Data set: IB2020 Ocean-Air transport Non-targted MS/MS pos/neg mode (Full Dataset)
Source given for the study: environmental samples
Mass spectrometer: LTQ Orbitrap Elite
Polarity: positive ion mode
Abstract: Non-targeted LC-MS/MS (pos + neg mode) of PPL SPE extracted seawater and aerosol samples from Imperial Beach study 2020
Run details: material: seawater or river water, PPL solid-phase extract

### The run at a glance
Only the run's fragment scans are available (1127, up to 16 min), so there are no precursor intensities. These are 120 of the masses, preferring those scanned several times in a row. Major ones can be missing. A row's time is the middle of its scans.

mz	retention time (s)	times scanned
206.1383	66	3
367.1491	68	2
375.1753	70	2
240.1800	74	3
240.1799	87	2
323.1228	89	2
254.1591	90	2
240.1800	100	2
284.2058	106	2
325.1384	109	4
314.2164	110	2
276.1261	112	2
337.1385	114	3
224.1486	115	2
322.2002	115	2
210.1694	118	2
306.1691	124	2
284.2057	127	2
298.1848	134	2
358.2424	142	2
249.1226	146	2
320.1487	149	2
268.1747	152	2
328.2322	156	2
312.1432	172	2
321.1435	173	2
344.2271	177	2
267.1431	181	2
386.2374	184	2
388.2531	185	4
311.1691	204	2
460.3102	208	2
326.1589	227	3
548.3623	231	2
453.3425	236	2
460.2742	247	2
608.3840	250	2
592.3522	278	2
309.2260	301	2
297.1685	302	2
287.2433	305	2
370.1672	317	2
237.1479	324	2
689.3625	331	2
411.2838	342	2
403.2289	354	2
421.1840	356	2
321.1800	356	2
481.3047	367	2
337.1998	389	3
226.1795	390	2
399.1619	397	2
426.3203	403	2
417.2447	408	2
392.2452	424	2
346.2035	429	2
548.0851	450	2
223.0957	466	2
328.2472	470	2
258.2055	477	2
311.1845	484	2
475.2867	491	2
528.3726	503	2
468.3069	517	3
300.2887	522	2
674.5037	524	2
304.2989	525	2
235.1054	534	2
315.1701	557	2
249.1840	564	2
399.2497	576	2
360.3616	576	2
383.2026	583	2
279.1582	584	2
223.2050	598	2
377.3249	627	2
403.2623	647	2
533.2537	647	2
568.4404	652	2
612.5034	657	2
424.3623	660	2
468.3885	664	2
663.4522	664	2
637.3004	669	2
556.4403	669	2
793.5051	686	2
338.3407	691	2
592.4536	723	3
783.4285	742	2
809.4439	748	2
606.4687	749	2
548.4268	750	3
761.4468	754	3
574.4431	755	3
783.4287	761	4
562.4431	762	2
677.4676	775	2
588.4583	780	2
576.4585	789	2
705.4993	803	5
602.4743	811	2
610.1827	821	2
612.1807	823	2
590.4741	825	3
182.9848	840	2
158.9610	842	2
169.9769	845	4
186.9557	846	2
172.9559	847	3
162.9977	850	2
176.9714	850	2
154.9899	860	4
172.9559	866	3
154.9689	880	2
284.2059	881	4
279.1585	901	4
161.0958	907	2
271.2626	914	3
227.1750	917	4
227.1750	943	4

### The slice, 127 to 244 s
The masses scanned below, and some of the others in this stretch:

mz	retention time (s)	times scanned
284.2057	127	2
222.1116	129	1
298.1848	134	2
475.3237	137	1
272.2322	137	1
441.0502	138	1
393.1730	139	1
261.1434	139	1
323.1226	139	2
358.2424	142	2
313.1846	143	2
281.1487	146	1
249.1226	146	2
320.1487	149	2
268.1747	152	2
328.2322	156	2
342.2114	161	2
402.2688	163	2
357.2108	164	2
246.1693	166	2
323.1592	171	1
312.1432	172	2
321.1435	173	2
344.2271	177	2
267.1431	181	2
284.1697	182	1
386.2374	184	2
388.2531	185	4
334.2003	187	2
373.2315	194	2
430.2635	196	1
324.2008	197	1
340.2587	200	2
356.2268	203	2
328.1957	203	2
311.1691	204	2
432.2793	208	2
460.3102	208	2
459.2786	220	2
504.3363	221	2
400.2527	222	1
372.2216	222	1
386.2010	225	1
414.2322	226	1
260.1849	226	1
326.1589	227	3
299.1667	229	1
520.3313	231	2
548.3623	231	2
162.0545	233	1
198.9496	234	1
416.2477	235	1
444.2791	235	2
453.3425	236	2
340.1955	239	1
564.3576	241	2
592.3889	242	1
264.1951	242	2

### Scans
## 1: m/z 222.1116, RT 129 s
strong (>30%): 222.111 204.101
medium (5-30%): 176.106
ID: Likely formula C12H15NO3 ([M+H]+, ion C12H16NO3+).
Peak formulas, by exact mass: m/z 176.106 C11H14NO+ loss of CH2O2; m/z 204.101 C12H14NO2+ loss of H2O; m/z 222.111 precursor

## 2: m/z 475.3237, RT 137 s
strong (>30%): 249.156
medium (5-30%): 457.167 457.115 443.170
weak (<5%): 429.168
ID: Ion formula probably C24H44N4NaO4+. This ion alone may not settle the call.
Peak formulas, by exact mass: m/z 249.156 C12H22N2NaO2+

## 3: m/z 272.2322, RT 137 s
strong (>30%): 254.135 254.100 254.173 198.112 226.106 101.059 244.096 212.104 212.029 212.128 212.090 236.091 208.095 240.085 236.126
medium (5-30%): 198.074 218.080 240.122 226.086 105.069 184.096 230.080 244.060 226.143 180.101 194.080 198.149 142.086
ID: Ion formula probably C14H30N3O2+. A better scan would help confirm this.

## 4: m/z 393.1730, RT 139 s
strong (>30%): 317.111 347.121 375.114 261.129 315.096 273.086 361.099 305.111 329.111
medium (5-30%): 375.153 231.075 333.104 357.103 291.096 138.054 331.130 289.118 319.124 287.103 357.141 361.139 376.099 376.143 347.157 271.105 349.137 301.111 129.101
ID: Mass differences fit C5H8O4 to 261.129. Fragments with one fitting formula: 138.054 C7H8NO2+, 129.101 C6H13N2O+. No confident formula. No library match.

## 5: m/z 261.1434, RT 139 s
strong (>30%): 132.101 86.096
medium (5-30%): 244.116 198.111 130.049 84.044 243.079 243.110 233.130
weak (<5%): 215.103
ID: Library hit: gamma-Glutamylleucine; C11H20N2O5; [M+H]+; CC(C)CC(NC(=O)CCC(N)C(=O)O)C(=O)O. A positional isomer or stereoisomer could give the same spectrum.
Peak formulas, by exact mass: m/z 84.044 C4H6NO+; m/z 86.096 C5H12N+; m/z 130.049 C5H8NO3+; m/z 132.101 C6H14NO2+; m/z 198.111 C10H16NO3+ loss of CH5NO2; m/z 244.116 C11H18NO5+ loss of NH3

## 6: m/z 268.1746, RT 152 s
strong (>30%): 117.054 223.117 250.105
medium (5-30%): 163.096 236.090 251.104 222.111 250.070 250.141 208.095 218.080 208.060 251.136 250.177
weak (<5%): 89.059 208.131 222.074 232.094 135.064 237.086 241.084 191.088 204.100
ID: Likely formula C11H22O6 ([M+NH4]+, ion C11H26NO6+). Class: Carboxylic acids and derivatives.
Chance of each structure for C11H22O6 [M+NH4]+: methyl 2-[2-[2-(2-ethoxyethoxy)ethoxy]ethoxy]acetate, CCOCCOCCOCCOCC(=O)OC, p=0.11; none of these, p=0.89
Peak formulas, by exact mass: m/z 89.059 C4H9O2+; m/z 117.054 C5H9O3+; m/z 135.064 C5H11O4+; m/z 163.096 C7H15O4+; m/z 223.117 C9H19O6+ loss of C2H7N

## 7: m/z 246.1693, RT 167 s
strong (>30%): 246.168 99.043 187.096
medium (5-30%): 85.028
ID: The ion is C12H24NO4+.
Peak formulas, by exact mass: m/z 85.028 C4H5O2+; m/z 99.043 C5H7O2+; m/z 187.096 C9H15O4+ loss of C3H9N; m/z 246.168 precursor

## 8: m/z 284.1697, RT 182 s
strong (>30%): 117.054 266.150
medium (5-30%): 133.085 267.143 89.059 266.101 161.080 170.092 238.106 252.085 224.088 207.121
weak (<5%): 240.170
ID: Likely formula C11H22O7 ([M+NH4]+, ion C11H26NO7+).
Peak formulas, by exact mass: m/z 89.059 C4H9O2+; m/z 117.054 C5H9O3+; m/z 133.085 C6H13O3+; m/z 207.121 C9H19O5+ loss of C2H7NO2; m/z 267.143 C11H23O7+ loss of NH3

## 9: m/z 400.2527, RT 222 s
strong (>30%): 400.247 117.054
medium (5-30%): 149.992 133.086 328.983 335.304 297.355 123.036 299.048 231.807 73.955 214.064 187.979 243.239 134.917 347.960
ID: The ion is C17H38NO9+. A better scan would help confirm this.

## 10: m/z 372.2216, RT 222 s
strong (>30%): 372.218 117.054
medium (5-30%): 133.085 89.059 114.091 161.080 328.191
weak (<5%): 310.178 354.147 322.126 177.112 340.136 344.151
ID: Tentative formulas, best first: C15H34NO9+, score 0.79. Assuming C15H34NO9+: assigned ions: 177.112 C8H17O4+, 161.080 C7H13O4+, 133.085 C6H13O3+, 117.054 C5H9O3+, 89.059 C4H9O2+. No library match.

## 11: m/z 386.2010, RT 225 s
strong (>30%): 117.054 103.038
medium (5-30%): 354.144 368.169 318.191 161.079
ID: Tentative formulas, best first: C15H32NO10+, score 0.51. Assuming C15H32NO10+: peaks explained: 161.079 C7H13O4+, 117.054 C5H9O3+, 103.038 C4H7O3+. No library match.

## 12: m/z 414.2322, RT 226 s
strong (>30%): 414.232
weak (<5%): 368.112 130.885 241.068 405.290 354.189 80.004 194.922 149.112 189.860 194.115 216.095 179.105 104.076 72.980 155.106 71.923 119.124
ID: The ion is C17H36NO10+. A better scan would help confirm this.

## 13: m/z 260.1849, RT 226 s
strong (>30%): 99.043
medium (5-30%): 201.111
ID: Mass differences fit C3H9N to 201.111. Tentative formulas, best first: C13H26NO4+, score 0.85. Assuming C13H26NO4+: fragments: 201.111 C10H17O4+, 99.043 C5H7O2+. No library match.

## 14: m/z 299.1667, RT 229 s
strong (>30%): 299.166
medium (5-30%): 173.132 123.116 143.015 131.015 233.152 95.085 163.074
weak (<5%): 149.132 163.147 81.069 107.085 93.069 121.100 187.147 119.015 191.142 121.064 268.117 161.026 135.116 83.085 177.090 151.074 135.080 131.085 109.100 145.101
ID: Ion formula probably C16H27O3S+.
Peak formulas, by exact mass: m/z 81.069 C6H9+; m/z 83.085 C6H11+; m/z 93.069 C7H9+; m/z 95.085 C7H11+; m/z 107.085 C8H11+; m/z 109.100 C8H13+; m/z 119.015 C4H7O2S+; m/z 121.064 C8H9O+; m/z 121.100 C9H13+; m/z 123.116 C9H15+; m/z 131.015 C5H7O2S+; m/z 131.085 C10H11+; m/z 135.080 C9H11O+; m/z 135.116 C10H15+; m/z 143.015 C6H7O2S+; m/z 145.101 C11H13+; m/z 149.132 C11H17+; m/z 151.074 C9H11O2+; m/z 161.026 C6H9O3S+; m/z 163.074 C10H11O2+; m/z 163.147 C12H19+; m/z 173.132 C13H17+; m/z 177.090 C11H13O2+; m/z 187.147 C14H19+; m/z 191.142 C13H19O+; m/z 233.152 C15H21O2+; m/z 299.166 precursor

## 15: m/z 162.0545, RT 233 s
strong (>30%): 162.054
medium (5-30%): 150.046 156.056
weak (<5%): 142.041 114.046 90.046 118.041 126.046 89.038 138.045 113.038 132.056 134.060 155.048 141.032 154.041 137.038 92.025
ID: The ion is C9H8NO2+.

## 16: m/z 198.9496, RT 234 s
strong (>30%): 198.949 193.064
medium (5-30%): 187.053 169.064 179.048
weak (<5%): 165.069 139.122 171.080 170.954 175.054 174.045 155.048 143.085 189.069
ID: The ion is C6H4BrN2O+. This ion alone may not settle the call.

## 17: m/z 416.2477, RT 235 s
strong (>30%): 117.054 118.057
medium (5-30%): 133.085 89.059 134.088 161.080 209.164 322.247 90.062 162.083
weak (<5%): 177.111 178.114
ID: Tentatively COC(=O)COCCOCCOCCOCCOCCOCCOCCO (C17H34O10, [M+NH4]+). Class: Carboxylic acids and derivatives.
Chance of each structure for C17H34O10 [M+NH4]+: COC(=O)COCCOCCOCCOCCOCCOCCOCCO, p=0.67; O=C(O)CCOCCOCCOCCOCCOCCOCCOCCO, p=0.04; none of these, p=0.29
Peak formulas, by exact mass: m/z 89.059 C4H9O2+; m/z 117.054 C5H9O3+; m/z 133.085 C6H13O3+; m/z 161.080 C7H13O4+; m/z 177.111 C8H17O4+

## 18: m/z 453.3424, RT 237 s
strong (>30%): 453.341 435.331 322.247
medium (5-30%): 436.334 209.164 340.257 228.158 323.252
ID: Tentatively O=C1CCCCCNC(=O)CCCCCNC(=O)CCCCCNC(=O)CCCCCN1 (C24H44N4O4, [M+H]+). Class: Lactams.
Chance of each structure for C24H44N4O4 [M+H]+: O=C1CCCCCNC(=O)CCCCCNC(=O)CCCCCNC(=O)CCCCCN1, p=0.65; none of these, p=0.35
Peak formulas, by exact mass: m/z 209.164 C12H21N2O+; m/z 228.158 C12H22NO3+; m/z 322.247 C18H32N3O2+; m/z 340.257 C18H34N3O3+; m/z 435.331 C24H43N4O3+ loss of H2O; m/z 453.341 precursor

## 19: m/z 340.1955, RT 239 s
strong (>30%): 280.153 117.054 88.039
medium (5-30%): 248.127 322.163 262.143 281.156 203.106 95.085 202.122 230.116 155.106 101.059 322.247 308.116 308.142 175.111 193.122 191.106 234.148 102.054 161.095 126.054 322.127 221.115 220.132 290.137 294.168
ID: Ion formula probably C14H30NO8+. A better scan would help confirm this.

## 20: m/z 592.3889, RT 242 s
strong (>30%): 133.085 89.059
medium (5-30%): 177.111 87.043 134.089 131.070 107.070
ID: Likely formula C26H54O13 ([M+NH4]+, ion C26H58NO13+). Class: Organooxygen compounds.
Chance of each structure for C26H54O13 [M+NH4]+: CCOCCOCCOCCOCCOCCOCCOCCOCCOCCOCCOCCOCCO, p=0.43; OCCOCCOCCOCCOCCOCCCCOCCOCCOCCOCCOCCOCCO, p=0.05; none of these, p=0.52
Peak formulas, by exact mass: m/z 87.043 C4H7O2+; m/z 89.059 C4H9O2+; m/z 107.070 C4H11O3+; m/z 131.070 C6H11O3+; m/z 133.085 C6H13O3+; m/z 177.111 C8H17O4+

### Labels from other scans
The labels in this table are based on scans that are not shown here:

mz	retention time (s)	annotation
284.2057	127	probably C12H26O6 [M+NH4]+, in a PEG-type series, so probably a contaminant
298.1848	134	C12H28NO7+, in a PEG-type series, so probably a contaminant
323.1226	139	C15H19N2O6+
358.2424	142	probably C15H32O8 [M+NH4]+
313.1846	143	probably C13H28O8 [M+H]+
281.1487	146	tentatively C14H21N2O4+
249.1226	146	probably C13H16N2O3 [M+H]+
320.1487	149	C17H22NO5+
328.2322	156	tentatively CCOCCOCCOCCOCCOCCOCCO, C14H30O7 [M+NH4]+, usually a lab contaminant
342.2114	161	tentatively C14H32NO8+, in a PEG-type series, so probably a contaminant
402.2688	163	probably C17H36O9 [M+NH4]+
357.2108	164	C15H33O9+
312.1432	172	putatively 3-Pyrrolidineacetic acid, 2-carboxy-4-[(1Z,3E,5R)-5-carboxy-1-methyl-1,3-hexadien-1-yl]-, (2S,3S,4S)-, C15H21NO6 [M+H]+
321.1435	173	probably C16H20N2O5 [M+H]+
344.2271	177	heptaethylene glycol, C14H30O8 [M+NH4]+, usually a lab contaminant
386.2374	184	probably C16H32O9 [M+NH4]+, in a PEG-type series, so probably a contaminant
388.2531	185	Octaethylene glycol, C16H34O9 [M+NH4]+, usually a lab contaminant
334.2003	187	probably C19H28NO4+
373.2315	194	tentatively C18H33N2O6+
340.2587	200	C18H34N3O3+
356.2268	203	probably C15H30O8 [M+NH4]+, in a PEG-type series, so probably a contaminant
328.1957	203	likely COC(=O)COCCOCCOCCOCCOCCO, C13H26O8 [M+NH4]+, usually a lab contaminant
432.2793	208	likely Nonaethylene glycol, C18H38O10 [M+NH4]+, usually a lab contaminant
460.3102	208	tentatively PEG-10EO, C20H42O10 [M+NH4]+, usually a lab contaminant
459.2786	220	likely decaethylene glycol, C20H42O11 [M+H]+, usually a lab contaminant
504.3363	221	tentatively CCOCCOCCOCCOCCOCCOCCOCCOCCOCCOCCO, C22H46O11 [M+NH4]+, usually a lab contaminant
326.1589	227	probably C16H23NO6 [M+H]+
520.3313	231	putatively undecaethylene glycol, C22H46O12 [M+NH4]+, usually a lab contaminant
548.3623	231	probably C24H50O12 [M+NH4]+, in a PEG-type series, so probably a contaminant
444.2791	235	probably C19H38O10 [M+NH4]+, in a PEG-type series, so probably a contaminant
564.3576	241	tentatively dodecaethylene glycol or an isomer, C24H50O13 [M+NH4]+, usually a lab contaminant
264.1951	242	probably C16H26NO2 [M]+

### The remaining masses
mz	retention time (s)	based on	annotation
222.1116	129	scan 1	probably C12H15NO3 [M+H]+
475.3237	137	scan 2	tentatively C24H44N4NaO4+
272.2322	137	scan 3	tentatively C14H30N3O2+
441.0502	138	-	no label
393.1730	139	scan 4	no label
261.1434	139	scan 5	putatively gamma-Glutamylleucine or an isomer, C11H20N2O5 [M+H]+
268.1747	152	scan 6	probably C11H22O6 [M+NH4]+
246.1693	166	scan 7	C12H24NO4+
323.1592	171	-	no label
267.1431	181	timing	probably [M+H]+ of the molecule that gives 284.1697 (C11H22O7), in a PEG-type series, so probably a contaminant
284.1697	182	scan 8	probably C11H22O7 [M+NH4]+, in a PEG-type series, so probably a contaminant
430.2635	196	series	probably a PEG-type polymer or detergent, one of a series 44.026 Da apart in neutral mass
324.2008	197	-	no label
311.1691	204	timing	probably [M+H]+ of the molecule that gives 328.1957 (likely COC(=O)COCCOCCOCCOCCOCCO), usually a lab contaminant
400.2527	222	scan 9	probably C17H38NO9+, in a PEG-type series, so probably a contaminant
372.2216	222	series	probably a PEG-type polymer or detergent, one of a series 44.026 Da apart in neutral mass
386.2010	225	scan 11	no label
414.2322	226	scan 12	probably C17H36NO10+
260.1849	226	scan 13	no label
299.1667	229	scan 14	tentatively C16H27O3S+
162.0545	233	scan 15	probably C9H8NO2+
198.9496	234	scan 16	probably C6H4BrN2O+
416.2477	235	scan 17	tentatively COC(=O)COCCOCCOCCOCCOCCOCCOCCO, C17H34O10 [M+NH4]+, usually a lab contaminant
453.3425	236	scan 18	tentatively O=C1CCCCCNC(=O)CCCCCNC(=O)CCCCCNC(=O)CCCCCN1, C24H44N4O4 [M+H]+, usually a lab contaminant
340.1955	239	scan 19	tentatively C14H30NO8+, in a PEG-type series, so probably a contaminant
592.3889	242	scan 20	probably C26H54O13 [M+NH4]+, in a PEG-type series, so probably a contaminant

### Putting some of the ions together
- At 182 s, 2 masses probably come from one molecule, C11H22O7, in a PEG-type series, so probably a contaminant: 284.1697 [M+NH4]+ and 267.1431 [M+H]+.
- At 203 s, 2 masses probably come from one molecule, likely COC(=O)COCCOCCOCCOCCOCCO (C13H26O8), usually a lab contaminant: 328.1957 [M+NH4]+ and 311.1691 [M+H]+.